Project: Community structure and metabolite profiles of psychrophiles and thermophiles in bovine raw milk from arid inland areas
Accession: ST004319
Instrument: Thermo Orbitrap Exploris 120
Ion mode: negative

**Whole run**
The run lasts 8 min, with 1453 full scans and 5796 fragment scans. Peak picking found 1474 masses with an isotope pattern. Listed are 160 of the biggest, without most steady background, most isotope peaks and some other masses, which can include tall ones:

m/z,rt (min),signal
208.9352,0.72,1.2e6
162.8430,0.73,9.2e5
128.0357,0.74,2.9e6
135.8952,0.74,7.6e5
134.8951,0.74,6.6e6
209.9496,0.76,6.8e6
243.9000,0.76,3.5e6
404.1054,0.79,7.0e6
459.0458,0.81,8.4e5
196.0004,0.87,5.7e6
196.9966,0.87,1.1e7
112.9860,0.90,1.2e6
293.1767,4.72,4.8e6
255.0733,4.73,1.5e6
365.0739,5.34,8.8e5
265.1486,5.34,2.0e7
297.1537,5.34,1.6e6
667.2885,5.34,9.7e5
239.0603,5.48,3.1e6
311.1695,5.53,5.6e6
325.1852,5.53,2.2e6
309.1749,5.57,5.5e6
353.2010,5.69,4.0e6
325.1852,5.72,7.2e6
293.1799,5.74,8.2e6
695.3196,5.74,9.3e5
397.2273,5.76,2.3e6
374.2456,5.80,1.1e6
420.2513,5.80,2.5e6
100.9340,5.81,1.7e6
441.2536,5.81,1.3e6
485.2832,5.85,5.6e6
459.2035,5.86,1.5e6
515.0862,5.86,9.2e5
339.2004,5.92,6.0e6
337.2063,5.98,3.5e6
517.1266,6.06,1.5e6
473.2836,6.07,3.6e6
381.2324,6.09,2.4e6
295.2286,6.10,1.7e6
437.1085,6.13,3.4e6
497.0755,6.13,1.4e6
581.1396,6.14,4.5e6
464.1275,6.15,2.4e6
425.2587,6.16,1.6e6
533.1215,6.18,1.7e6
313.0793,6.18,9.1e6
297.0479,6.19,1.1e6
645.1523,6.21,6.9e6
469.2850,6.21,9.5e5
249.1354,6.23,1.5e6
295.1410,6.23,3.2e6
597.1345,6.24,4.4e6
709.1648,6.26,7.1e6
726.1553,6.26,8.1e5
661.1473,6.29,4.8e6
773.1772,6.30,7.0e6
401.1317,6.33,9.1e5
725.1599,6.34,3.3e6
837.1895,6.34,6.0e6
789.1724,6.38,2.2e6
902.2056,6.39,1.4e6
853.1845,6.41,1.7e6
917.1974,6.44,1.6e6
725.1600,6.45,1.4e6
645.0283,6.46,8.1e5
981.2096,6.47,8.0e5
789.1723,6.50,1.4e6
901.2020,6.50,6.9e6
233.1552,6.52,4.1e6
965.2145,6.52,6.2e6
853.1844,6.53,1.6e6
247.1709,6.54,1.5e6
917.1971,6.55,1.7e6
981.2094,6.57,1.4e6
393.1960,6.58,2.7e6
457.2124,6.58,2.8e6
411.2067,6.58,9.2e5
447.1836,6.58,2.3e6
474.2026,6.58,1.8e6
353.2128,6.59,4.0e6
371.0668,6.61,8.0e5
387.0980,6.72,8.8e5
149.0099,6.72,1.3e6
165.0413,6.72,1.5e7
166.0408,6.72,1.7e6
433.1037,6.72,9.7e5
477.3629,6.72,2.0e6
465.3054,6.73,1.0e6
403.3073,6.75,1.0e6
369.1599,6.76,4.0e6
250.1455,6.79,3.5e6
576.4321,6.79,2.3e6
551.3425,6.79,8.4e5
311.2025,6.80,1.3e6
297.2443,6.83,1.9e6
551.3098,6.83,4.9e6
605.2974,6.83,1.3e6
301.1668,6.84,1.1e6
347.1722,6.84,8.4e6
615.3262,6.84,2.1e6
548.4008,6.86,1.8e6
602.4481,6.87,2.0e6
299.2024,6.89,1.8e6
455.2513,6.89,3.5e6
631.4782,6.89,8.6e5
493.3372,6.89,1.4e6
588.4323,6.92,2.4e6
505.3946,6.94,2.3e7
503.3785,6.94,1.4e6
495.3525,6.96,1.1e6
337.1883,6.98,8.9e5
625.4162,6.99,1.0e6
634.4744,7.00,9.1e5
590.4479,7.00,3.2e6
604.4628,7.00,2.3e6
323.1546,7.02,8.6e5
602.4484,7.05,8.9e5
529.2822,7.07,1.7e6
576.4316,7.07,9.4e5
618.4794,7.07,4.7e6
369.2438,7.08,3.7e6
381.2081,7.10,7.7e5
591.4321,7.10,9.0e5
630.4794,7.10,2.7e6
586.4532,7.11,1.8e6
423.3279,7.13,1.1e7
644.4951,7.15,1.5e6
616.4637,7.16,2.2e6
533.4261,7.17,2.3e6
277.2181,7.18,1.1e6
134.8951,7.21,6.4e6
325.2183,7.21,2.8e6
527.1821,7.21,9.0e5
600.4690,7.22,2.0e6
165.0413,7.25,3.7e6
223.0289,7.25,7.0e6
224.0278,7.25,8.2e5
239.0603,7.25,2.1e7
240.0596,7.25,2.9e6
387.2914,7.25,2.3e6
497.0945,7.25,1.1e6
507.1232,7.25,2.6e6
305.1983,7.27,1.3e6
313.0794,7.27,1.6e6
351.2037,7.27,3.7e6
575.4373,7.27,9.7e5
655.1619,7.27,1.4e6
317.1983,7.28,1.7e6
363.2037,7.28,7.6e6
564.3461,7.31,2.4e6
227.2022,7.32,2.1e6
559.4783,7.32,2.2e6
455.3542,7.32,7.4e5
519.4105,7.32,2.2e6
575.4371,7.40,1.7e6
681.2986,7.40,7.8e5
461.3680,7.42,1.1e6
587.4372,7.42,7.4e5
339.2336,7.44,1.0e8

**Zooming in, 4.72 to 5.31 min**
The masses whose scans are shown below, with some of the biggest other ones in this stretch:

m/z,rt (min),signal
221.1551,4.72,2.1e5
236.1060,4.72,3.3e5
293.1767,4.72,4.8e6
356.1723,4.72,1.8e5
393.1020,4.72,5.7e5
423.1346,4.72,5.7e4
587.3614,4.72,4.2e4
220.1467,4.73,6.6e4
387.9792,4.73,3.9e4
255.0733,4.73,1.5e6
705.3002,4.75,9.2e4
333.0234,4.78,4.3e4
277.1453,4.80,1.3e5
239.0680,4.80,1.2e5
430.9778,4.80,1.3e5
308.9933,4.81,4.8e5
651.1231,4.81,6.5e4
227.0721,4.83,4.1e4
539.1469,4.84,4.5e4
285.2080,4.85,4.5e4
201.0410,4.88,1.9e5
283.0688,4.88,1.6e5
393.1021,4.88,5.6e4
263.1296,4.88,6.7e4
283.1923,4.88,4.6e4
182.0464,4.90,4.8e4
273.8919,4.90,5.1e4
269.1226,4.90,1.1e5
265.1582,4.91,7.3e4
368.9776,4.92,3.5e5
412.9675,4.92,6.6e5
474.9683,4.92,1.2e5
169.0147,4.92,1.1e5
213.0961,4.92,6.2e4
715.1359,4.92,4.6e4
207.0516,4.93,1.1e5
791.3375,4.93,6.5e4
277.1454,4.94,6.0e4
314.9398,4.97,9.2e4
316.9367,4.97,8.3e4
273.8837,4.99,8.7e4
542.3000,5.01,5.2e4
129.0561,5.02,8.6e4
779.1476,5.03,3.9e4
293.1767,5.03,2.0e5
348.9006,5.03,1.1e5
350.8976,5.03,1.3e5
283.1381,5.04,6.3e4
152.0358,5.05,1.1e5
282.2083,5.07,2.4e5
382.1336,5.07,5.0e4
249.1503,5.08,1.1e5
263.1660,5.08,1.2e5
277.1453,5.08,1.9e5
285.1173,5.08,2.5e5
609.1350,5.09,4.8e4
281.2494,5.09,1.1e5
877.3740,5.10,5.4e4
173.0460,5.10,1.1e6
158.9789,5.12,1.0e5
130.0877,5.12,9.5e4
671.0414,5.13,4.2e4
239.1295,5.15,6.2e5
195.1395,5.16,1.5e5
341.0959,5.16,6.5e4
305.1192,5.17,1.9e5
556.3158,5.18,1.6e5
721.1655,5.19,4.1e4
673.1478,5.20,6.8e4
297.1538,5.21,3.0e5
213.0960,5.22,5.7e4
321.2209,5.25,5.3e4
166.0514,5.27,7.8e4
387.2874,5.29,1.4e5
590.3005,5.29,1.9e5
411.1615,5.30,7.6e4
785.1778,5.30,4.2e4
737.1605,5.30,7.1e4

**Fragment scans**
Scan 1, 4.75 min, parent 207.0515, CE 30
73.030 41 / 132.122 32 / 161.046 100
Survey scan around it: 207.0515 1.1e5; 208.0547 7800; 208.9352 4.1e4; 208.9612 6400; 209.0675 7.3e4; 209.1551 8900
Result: Composition C7H11O7-; not identified further.
Assigned peaks: 73.030 = C3H5O2-; 161.046 = C6H9O5- (loss of CH2O2)

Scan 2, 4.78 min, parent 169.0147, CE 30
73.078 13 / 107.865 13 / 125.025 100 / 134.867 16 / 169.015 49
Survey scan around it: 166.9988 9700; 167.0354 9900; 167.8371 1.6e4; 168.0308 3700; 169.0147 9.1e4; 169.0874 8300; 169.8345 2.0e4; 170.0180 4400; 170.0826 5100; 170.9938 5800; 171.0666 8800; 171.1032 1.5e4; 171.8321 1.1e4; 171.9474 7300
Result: Composition C7H5O5-; not identified further.
Assigned peaks: 125.025 = C6H5O3- (loss of CO2); 169.015 = precursor

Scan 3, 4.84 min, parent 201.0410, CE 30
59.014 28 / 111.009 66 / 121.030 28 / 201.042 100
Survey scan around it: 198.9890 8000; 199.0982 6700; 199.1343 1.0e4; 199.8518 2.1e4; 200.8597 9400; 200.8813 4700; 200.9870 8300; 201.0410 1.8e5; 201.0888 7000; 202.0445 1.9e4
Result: Composition C8H9O6-; not identified further.
Assigned peaks: 59.014 = C2H3O2-; 111.009 = C5H3O3- (loss of C3H6O3); 121.030 = C7H5O2- (loss of CH4O4); 201.042 = precursor

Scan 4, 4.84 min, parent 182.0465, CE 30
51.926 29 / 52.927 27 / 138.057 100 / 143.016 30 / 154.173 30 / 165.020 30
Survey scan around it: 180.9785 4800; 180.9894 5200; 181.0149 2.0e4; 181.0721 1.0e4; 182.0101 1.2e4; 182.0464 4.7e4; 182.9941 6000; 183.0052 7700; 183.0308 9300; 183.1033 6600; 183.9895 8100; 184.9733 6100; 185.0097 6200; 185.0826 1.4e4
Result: Composition C8H8NO4-; not identified further.
Assigned peaks: 138.057 = C7H8NO2- (loss of CO2); 165.020 = C8H5O4- (loss of NH3)

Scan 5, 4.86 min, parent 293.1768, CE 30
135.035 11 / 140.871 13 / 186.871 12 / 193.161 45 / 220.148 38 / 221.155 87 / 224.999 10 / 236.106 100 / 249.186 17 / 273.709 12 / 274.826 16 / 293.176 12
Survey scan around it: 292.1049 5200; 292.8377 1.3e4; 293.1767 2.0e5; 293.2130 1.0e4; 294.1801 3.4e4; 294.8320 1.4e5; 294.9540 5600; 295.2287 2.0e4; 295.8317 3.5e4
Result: Level 4: C17H25O4-.
Assigned peaks: 193.161 = C13H21O-; 220.148 = C14H20O2-•; 221.155 = C14H21O2- (loss of C3H4O2); 236.106 = C13H16O4-•; 249.186 = C16H25O2- (loss of CO2); 293.176 = precursor

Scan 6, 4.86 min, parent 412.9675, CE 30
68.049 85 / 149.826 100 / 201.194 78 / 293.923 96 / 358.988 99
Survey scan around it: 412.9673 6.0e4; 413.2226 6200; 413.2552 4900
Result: Reads as inorganic or metal-containing ion.

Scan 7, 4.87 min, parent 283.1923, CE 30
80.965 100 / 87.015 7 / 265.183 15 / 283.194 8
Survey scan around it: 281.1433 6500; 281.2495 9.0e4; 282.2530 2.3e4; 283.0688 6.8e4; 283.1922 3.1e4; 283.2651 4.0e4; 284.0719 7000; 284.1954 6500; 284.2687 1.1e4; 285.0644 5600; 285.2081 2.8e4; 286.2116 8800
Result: Composition C16H27O4-; not identified further. Much of the strong signal is not assigned to this ion. The spectrum may be mixed.

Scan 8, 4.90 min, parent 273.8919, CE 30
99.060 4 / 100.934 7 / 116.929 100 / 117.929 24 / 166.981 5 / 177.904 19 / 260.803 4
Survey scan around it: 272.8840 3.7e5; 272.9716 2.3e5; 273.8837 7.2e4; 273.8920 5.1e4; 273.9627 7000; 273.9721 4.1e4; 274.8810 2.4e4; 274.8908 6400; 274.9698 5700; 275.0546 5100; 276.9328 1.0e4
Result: Reads as inorganic or metal-containing ion. The spectrum may be mixed.

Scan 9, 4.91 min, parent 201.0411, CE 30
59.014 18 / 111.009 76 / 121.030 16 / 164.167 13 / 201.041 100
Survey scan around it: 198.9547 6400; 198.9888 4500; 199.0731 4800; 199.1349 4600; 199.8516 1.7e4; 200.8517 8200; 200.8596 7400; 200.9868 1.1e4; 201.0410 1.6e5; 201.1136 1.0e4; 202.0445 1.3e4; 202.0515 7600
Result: Composition C8H9O6-; not identified further.
Assigned peaks: 59.014 = C2H3O2-; 111.009 = C5H3O3- (loss of C3H6O3); 121.030 = C7H5O2- (loss of CH4O4); 201.041 = precursor

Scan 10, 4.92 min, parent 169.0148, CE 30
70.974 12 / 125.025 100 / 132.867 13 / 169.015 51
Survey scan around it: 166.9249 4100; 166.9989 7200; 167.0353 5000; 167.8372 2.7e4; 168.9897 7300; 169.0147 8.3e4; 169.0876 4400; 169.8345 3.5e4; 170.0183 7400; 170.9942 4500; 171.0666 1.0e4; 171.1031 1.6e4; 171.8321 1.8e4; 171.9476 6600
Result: Composition C7H5O5-; not identified further.
Assigned peaks: 125.025 = C6H5O3- (loss of CO2); 169.015 = precursor

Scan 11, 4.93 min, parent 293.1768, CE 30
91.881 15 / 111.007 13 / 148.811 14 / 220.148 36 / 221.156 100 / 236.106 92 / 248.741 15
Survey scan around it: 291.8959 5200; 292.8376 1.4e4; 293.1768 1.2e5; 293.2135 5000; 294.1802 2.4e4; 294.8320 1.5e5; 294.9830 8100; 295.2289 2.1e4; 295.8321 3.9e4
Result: Ion C17H25O4-, likely [M-H]- of C17H26O4; structure open.
Assigned peaks: 220.148 = C14H20O2-•; 221.156 = C14H21O2- (loss of C3H4O2); 236.106 = C13H16O4-•
Possible structures for C17H26O4 [M-H]- (probability): 0.36 CC(C)(C)C1=CC(O)(CCC(=O)O)C=C(C(C)(C)C)C1=O; 0.04 CCOC(=O)C1=CC(O)(C(C)(C)C)C(=O)C(C(C)(C)C)=C1; 0.04 (3,5-ditert-butyl-4-hydroxyphenyl) 3-hydroxypropanoate, CC(C)(C)c1cc(OC(=O)CCO)cc(C(C)(C)C)c1O; 0.56 none of these

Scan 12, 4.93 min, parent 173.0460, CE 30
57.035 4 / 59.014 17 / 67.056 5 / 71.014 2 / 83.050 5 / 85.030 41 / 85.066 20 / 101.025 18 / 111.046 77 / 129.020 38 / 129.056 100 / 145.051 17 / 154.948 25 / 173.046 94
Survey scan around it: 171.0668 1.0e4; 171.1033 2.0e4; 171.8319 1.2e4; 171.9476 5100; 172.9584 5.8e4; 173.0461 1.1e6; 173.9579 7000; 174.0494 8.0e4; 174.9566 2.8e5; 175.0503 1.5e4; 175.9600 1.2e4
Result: Ion C7H9O5-, likely [M-H]- of C7H10O5; structure open.
Assigned peaks: 59.014 = C2H3O2-; 67.056 = C5H7-; 83.050 = C5H7O- (loss of C2H2O4); 85.030 = C4H5O2- (loss of C3H4O3); 85.066 = C5H9O- (loss of C2O4); 101.025 = C4H5O3- (loss of C3H4O2); 111.046 = C6H7O2- (loss of CH2O3); 129.020 = C5H5O4- (loss of C2H4O); 129.056 = C6H9O3- (loss of CO2); 145.051 = C6H9O4- (loss of CO); 173.046 = precursor
Possible structures for C7H10O5 [M-H]- (probability): 0.30 2-Oxoheptanedioic acid, O=C(O)CCCCC(=O)C(=O)O; 0.05 C=C(C(=O)O)C(O)CCC(=O)O (in silico); 0.04 2-(2-oxoethyl)pentanedioic acid, O=CCC(CCC(=O)O)C(=O)O; 0.03 O=C(O)CCC1OC(=O)CC1O (in silico); 0.58 none of these

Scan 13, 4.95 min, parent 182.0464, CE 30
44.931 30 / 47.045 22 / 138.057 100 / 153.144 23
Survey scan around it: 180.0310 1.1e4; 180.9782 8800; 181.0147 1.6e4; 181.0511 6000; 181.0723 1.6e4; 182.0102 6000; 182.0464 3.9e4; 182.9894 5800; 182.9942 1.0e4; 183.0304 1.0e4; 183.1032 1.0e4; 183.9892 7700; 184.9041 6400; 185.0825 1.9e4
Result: Ion C8H8NO4-, likely [M-H]- of C8H9NO4; structure open.
Assigned peaks: 138.057 = C7H8NO2- (loss of CO2)

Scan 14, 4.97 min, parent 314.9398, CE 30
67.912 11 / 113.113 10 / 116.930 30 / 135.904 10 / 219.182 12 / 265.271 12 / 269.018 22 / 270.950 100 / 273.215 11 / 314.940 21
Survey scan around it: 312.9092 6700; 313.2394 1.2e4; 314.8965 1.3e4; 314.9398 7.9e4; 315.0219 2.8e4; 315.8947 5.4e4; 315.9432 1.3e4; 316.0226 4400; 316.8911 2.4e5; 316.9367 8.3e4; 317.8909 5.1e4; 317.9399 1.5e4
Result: Tentative composition C13H6Cl3O3-. A better scan would help confirm this.

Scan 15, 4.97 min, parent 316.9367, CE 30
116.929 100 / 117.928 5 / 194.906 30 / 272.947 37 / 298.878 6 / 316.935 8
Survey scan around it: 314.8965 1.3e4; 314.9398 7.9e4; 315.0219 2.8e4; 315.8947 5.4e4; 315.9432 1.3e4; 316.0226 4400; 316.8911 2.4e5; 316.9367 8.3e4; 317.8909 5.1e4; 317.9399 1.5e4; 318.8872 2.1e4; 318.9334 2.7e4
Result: Reads as inorganic or metal-containing ion. The spectrum may be mixed.

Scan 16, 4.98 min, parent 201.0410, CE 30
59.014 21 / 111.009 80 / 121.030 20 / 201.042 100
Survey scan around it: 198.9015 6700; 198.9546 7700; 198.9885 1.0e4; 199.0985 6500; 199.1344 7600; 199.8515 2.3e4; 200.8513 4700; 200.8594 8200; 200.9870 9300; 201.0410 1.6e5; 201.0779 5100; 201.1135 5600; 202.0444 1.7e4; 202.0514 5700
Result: Composition C8H9O6-; not identified further.
Assigned peaks: 59.014 = C2H3O2-; 111.009 = C5H3O3- (loss of C3H6O3); 121.030 = C7H5O2- (loss of CH4O4); 201.042 = precursor

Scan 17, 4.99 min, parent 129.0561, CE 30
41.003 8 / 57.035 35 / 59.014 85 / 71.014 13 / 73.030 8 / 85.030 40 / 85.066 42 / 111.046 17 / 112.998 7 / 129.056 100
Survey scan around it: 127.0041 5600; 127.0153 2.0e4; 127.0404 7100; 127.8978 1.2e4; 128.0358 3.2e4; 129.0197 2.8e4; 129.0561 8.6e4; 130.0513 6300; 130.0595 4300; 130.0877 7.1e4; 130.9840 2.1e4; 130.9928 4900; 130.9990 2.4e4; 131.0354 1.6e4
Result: Composition C6H9O3-; not identified further.
Assigned peaks: 41.003 = C2HO- (loss of C4H8O2); 57.035 = C3H5O- (loss of C3H4O2); 59.014 = C2H3O2- (loss of C4H6O); 71.014 = C3H3O2- (loss of C3H6O); 73.030 = C3H5O2- (loss of C3H4O); 85.030 = C4H5O2- (loss of C2H4O); 85.066 = C5H9O- (loss of CO2); 111.046 = C6H7O2- (loss of H2O); 129.056 = precursor

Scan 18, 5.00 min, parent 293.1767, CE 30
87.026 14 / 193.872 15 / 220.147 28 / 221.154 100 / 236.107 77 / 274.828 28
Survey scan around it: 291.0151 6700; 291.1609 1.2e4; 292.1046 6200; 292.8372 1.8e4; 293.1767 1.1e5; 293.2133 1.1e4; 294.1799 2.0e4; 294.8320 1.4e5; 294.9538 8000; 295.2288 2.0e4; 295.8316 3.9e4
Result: Ion C17H25O4-, likely [M-H]- of C17H26O4; structure open.
Assigned peaks: 220.147 = C14H20O2-•; 221.154 = C14H21O2- (loss of C3H4O2); 236.107 = C13H16O4-•
Possible structures for C17H26O4 [M-H]- (probability): 0.36 CC(C)(C)C1=CC(O)(CCC(=O)O)C=C(C(C)(C)C)C1=O; 0.04 CCOC(=O)C1=CC(O)(C(C)(C)C)C(=O)C(C(C)(C)C)=C1; 0.04 (3,5-ditert-butyl-4-hydroxyphenyl) 3-hydroxypropanoate, CC(C)(C)c1cc(OC(=O)CCO)cc(C(C)(C)C)c1O; 0.56 none of these

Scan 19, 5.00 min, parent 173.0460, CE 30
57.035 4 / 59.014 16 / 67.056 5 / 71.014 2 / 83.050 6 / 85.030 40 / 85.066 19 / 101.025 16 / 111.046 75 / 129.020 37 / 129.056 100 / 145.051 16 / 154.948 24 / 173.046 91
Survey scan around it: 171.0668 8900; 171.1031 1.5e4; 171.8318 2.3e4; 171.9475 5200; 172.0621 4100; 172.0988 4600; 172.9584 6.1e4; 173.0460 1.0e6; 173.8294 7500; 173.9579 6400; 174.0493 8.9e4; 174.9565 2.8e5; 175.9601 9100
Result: Ion C7H9O5-, likely [M-H]- of C7H10O5; structure open.
Assigned peaks: 57.035 = C3H5O-; 59.014 = C2H3O2-; 67.056 = C5H7-; 83.050 = C5H7O- (loss of C2H2O4); 85.030 = C4H5O2- (loss of C3H4O3); 85.066 = C5H9O- (loss of C2O4); 101.025 = C4H5O3- (loss of C3H4O2); 111.046 = C6H7O2- (loss of CH2O3); 129.020 = C5H5O4- (loss of C2H4O); 129.056 = C6H9O3- (loss of CO2); 145.051 = C6H9O4- (loss of CO); 173.046 = precursor
Possible structures for C7H10O5 [M-H]- (probability): 0.30 2-Oxoheptanedioic acid, O=C(O)CCCCC(=O)C(=O)O; 0.05 C=C(C(=O)O)C(O)CCC(=O)O (in silico); 0.04 2-(2-oxoethyl)pentanedioic acid, O=CCC(CCC(=O)O)C(=O)O; 0.03 O=C(O)CCC1OC(=O)CC1O (in silico); 0.58 none of these

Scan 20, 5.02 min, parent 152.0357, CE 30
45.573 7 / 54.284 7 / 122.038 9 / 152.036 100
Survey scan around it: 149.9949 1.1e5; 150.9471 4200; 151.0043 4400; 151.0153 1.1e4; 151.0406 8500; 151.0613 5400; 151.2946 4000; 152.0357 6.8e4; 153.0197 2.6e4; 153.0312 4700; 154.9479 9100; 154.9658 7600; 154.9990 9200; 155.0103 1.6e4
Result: Composition C7H6NO3-; not identified further. A better scan would help confirm this.

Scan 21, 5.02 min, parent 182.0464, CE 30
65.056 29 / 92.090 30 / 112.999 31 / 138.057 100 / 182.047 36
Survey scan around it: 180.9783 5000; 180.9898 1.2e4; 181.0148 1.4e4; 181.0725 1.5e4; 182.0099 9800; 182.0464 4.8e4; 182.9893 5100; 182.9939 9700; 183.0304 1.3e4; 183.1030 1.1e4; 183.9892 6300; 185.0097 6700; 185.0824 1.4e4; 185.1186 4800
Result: Ion C8H8NO4-, likely [M-H]- of C8H9NO4; structure open.
Assigned peaks: 138.057 = C7H8NO2- (loss of CO2); 182.047 = precursor

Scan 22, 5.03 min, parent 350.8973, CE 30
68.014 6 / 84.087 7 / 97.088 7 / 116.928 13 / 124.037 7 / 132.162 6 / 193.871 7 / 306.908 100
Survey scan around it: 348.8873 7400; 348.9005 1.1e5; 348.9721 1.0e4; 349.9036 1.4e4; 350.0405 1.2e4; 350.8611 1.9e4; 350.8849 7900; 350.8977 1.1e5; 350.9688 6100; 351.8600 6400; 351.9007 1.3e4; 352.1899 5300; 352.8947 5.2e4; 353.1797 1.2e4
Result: Composition C13H5Cl4O3-; not identified further. The selected precursor is its M+2 isotope peak.

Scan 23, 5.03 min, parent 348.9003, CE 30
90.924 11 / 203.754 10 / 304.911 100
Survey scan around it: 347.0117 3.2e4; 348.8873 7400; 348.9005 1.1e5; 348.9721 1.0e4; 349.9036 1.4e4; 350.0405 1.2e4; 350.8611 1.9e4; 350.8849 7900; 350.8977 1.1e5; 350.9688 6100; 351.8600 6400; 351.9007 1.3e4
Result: Ion C13H5Cl4O3-, likely [M-H]- of C13H6Cl4O3; structure open. A better scan would help confirm this.
Assigned peaks: 304.911 = C12H5Cl4O- (loss of CO2)
Possible structures for C13H6Cl4O3 [M-H]- (probability): 0.11 4,5-dichloro-2-(3,4-dichlorophenoxy)benzoic acid, O=C(O)c1cc(Cl)c(Cl)cc1Oc1ccc(Cl)c(Cl)c1; 0.89 none of these

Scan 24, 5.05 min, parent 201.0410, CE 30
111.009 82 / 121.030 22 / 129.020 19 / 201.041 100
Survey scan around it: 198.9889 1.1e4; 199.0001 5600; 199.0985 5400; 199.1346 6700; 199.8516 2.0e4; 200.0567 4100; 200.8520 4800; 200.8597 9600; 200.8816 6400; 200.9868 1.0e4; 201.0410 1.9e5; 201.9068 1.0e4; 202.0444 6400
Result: Composition C8H9O6-; not identified further.
Assigned peaks: 111.009 = C5H3O3- (loss of C3H6O3); 121.030 = C7H5O2- (loss of CH4O4); 129.020 = C5H5O4- (loss of C3H4O2); 201.041 = precursor
Possible structures for C8H10O6 [M-H]- (probability): 0.17 3-ethoxycarbonylpent-2-enedioic acid, CCOC(=O)C(=CC(=O)O)CC(=O)O; 0.83 none of these

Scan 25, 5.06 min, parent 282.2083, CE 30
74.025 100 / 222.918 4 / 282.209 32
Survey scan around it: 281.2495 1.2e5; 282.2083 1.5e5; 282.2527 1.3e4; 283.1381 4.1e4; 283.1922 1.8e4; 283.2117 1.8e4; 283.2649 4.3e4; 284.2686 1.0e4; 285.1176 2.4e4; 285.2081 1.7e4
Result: Tentatively the lipid FA 14:1 amide of glycine (C16H29NO3, [M-H]-). A better scan would help confirm this.
Assigned peaks: 74.025 = C2H4NO2-; 282.209 = precursor

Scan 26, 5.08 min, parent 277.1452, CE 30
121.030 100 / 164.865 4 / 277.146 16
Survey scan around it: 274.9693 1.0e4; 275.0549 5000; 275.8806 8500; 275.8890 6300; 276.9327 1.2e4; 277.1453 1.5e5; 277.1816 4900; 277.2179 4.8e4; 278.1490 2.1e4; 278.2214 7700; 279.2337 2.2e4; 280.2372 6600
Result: Tentative composition C16H21O4-. A better scan would help confirm this.
Assigned peaks: 121.030 = C7H5O2-; 277.146 = precursor

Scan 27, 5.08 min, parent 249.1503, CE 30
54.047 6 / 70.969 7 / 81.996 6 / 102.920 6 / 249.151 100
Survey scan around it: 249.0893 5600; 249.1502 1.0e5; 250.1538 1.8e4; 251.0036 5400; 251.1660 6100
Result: Tentative composition C15H21O3-.

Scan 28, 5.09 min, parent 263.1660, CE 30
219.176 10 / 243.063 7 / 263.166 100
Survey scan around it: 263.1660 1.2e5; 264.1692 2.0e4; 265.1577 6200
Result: Composition C16H23O3-; not identified further. A better scan would help confirm this.
Assigned peaks: 219.176 = C15H23O- (loss of CO2); 263.166 = precursor
Possible structures for C16H24O3 [M-H]- (probability): 0.21 2-(3,5-ditert-butyl-4-hydroxyphenyl)acetic acid, CC(C)(C)c1cc(CC(=O)O)cc(C(C)(C)C)c1O; 0.79 none of these

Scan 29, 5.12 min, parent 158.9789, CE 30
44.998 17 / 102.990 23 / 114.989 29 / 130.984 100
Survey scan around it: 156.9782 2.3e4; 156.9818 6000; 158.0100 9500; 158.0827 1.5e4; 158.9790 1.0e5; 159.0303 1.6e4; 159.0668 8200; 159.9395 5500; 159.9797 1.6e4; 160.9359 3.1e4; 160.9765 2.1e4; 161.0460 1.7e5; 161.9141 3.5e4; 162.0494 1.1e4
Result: Likely magnesium adduct ion: MgC3H3O6-.

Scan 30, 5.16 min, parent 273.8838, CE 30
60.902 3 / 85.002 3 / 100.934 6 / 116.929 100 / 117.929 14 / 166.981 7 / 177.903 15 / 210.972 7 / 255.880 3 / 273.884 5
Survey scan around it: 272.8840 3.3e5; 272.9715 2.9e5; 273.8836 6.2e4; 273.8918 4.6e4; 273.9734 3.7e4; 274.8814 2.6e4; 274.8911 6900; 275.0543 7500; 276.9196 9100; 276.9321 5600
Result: Reads as inorganic or metal-containing ion. The spectrum may be mixed.

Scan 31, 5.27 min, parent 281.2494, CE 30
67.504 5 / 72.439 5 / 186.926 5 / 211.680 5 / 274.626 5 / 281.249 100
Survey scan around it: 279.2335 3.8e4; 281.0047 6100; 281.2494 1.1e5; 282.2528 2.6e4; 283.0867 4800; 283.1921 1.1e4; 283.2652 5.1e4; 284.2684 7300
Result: Composition C18H33O2-; not identified further. A better scan would help confirm this.

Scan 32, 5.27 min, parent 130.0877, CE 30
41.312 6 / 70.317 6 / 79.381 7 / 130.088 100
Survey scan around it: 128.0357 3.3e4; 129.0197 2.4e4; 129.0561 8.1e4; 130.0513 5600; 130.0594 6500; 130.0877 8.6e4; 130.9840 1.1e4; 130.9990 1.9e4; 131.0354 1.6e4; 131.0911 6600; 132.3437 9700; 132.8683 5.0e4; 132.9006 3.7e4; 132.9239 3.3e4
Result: Composition C6H12NO2-; not identified further. A better scan would help confirm this.

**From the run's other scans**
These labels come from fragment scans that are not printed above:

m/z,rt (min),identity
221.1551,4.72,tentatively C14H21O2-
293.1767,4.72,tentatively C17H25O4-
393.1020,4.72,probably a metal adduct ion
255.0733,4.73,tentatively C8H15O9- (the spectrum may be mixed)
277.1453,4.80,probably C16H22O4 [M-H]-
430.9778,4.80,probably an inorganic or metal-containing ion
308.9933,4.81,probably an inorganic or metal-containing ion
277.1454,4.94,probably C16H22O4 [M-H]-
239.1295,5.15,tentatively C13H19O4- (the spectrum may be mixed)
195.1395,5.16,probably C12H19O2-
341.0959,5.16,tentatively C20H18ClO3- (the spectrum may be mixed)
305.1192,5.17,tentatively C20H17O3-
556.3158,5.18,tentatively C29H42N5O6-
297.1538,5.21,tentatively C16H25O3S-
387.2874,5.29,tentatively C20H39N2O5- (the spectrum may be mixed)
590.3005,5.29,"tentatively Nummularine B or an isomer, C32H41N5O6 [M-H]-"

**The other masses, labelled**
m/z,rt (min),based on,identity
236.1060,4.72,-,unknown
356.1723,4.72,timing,probably [M+NO3]- of the molecule that gives 293.1767 (tentatively C17H26O4)
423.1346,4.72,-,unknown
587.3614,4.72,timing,probably [2M-H]- of the molecule that gives 293.1767 (tentatively C17H26O4)
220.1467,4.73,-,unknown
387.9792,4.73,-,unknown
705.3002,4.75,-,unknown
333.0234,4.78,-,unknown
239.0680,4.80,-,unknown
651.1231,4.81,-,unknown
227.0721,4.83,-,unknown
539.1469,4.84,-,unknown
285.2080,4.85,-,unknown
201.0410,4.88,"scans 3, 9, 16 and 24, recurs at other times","C8H9O6- (perhaps background, or a peak's tail)"
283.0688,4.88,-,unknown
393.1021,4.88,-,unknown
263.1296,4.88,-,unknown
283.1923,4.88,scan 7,probably C16H27O4- (the spectrum may be mixed)
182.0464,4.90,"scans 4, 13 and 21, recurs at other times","probably C8H9NO4 [M-H]- (perhaps background, or a peak's tail)"
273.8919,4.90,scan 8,probably an inorganic or metal-containing ion
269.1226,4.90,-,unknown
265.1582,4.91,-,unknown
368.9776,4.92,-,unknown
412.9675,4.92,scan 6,probably an inorganic or metal-containing ion
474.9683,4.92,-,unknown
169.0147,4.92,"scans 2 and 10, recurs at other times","C7H5O5- (perhaps background, or a peak's tail)"
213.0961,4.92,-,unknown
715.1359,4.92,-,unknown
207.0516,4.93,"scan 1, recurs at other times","C7H11O7- (perhaps background, or a peak's tail)"
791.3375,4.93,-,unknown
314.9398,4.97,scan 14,tentatively C13H6Cl3O3-
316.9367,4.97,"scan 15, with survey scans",probably an isotope peak of 314.9398
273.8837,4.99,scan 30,probably an inorganic or metal-containing ion
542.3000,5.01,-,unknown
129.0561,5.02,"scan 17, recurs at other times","C6H9O3- (perhaps background, or a peak's tail)"
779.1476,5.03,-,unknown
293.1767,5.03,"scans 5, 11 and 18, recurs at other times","probably C17H26O4 [M-H]- (perhaps background, or a peak's tail)"
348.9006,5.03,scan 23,probably C13H6Cl4O3 [M-H]-
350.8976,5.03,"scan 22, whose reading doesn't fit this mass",unknown
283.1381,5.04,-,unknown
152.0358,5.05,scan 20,probably C7H6NO3-
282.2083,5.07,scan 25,"tentatively FA 14:1 amide of glycine, C16H29NO3 [M-H]-"
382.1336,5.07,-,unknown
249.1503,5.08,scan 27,tentatively C15H21O3-
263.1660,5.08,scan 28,probably C16H23O3-
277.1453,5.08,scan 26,tentatively C16H21O4-
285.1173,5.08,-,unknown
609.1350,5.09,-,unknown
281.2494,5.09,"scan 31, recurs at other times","probably C18H33O2- (perhaps background, or a peak's tail)"
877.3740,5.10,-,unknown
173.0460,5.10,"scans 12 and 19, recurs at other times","probably C7H10O5 [M-H]- (perhaps background, or a peak's tail)"
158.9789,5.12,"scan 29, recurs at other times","probably a magnesium adduct ion (perhaps background, or a peak's tail)"
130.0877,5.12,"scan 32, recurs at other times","probably C6H12NO2- (perhaps background, or a peak's tail)"
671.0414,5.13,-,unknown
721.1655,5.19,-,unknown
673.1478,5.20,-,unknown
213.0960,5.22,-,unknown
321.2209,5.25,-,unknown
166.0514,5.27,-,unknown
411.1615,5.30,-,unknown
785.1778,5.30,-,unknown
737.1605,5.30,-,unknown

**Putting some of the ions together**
- At 4.72 min, 3 masses probably come from one molecule, C17H26O4: 293.1767 [M-H]-, 356.1723 [M+NO3]- and 587.3614 [2M-H]-.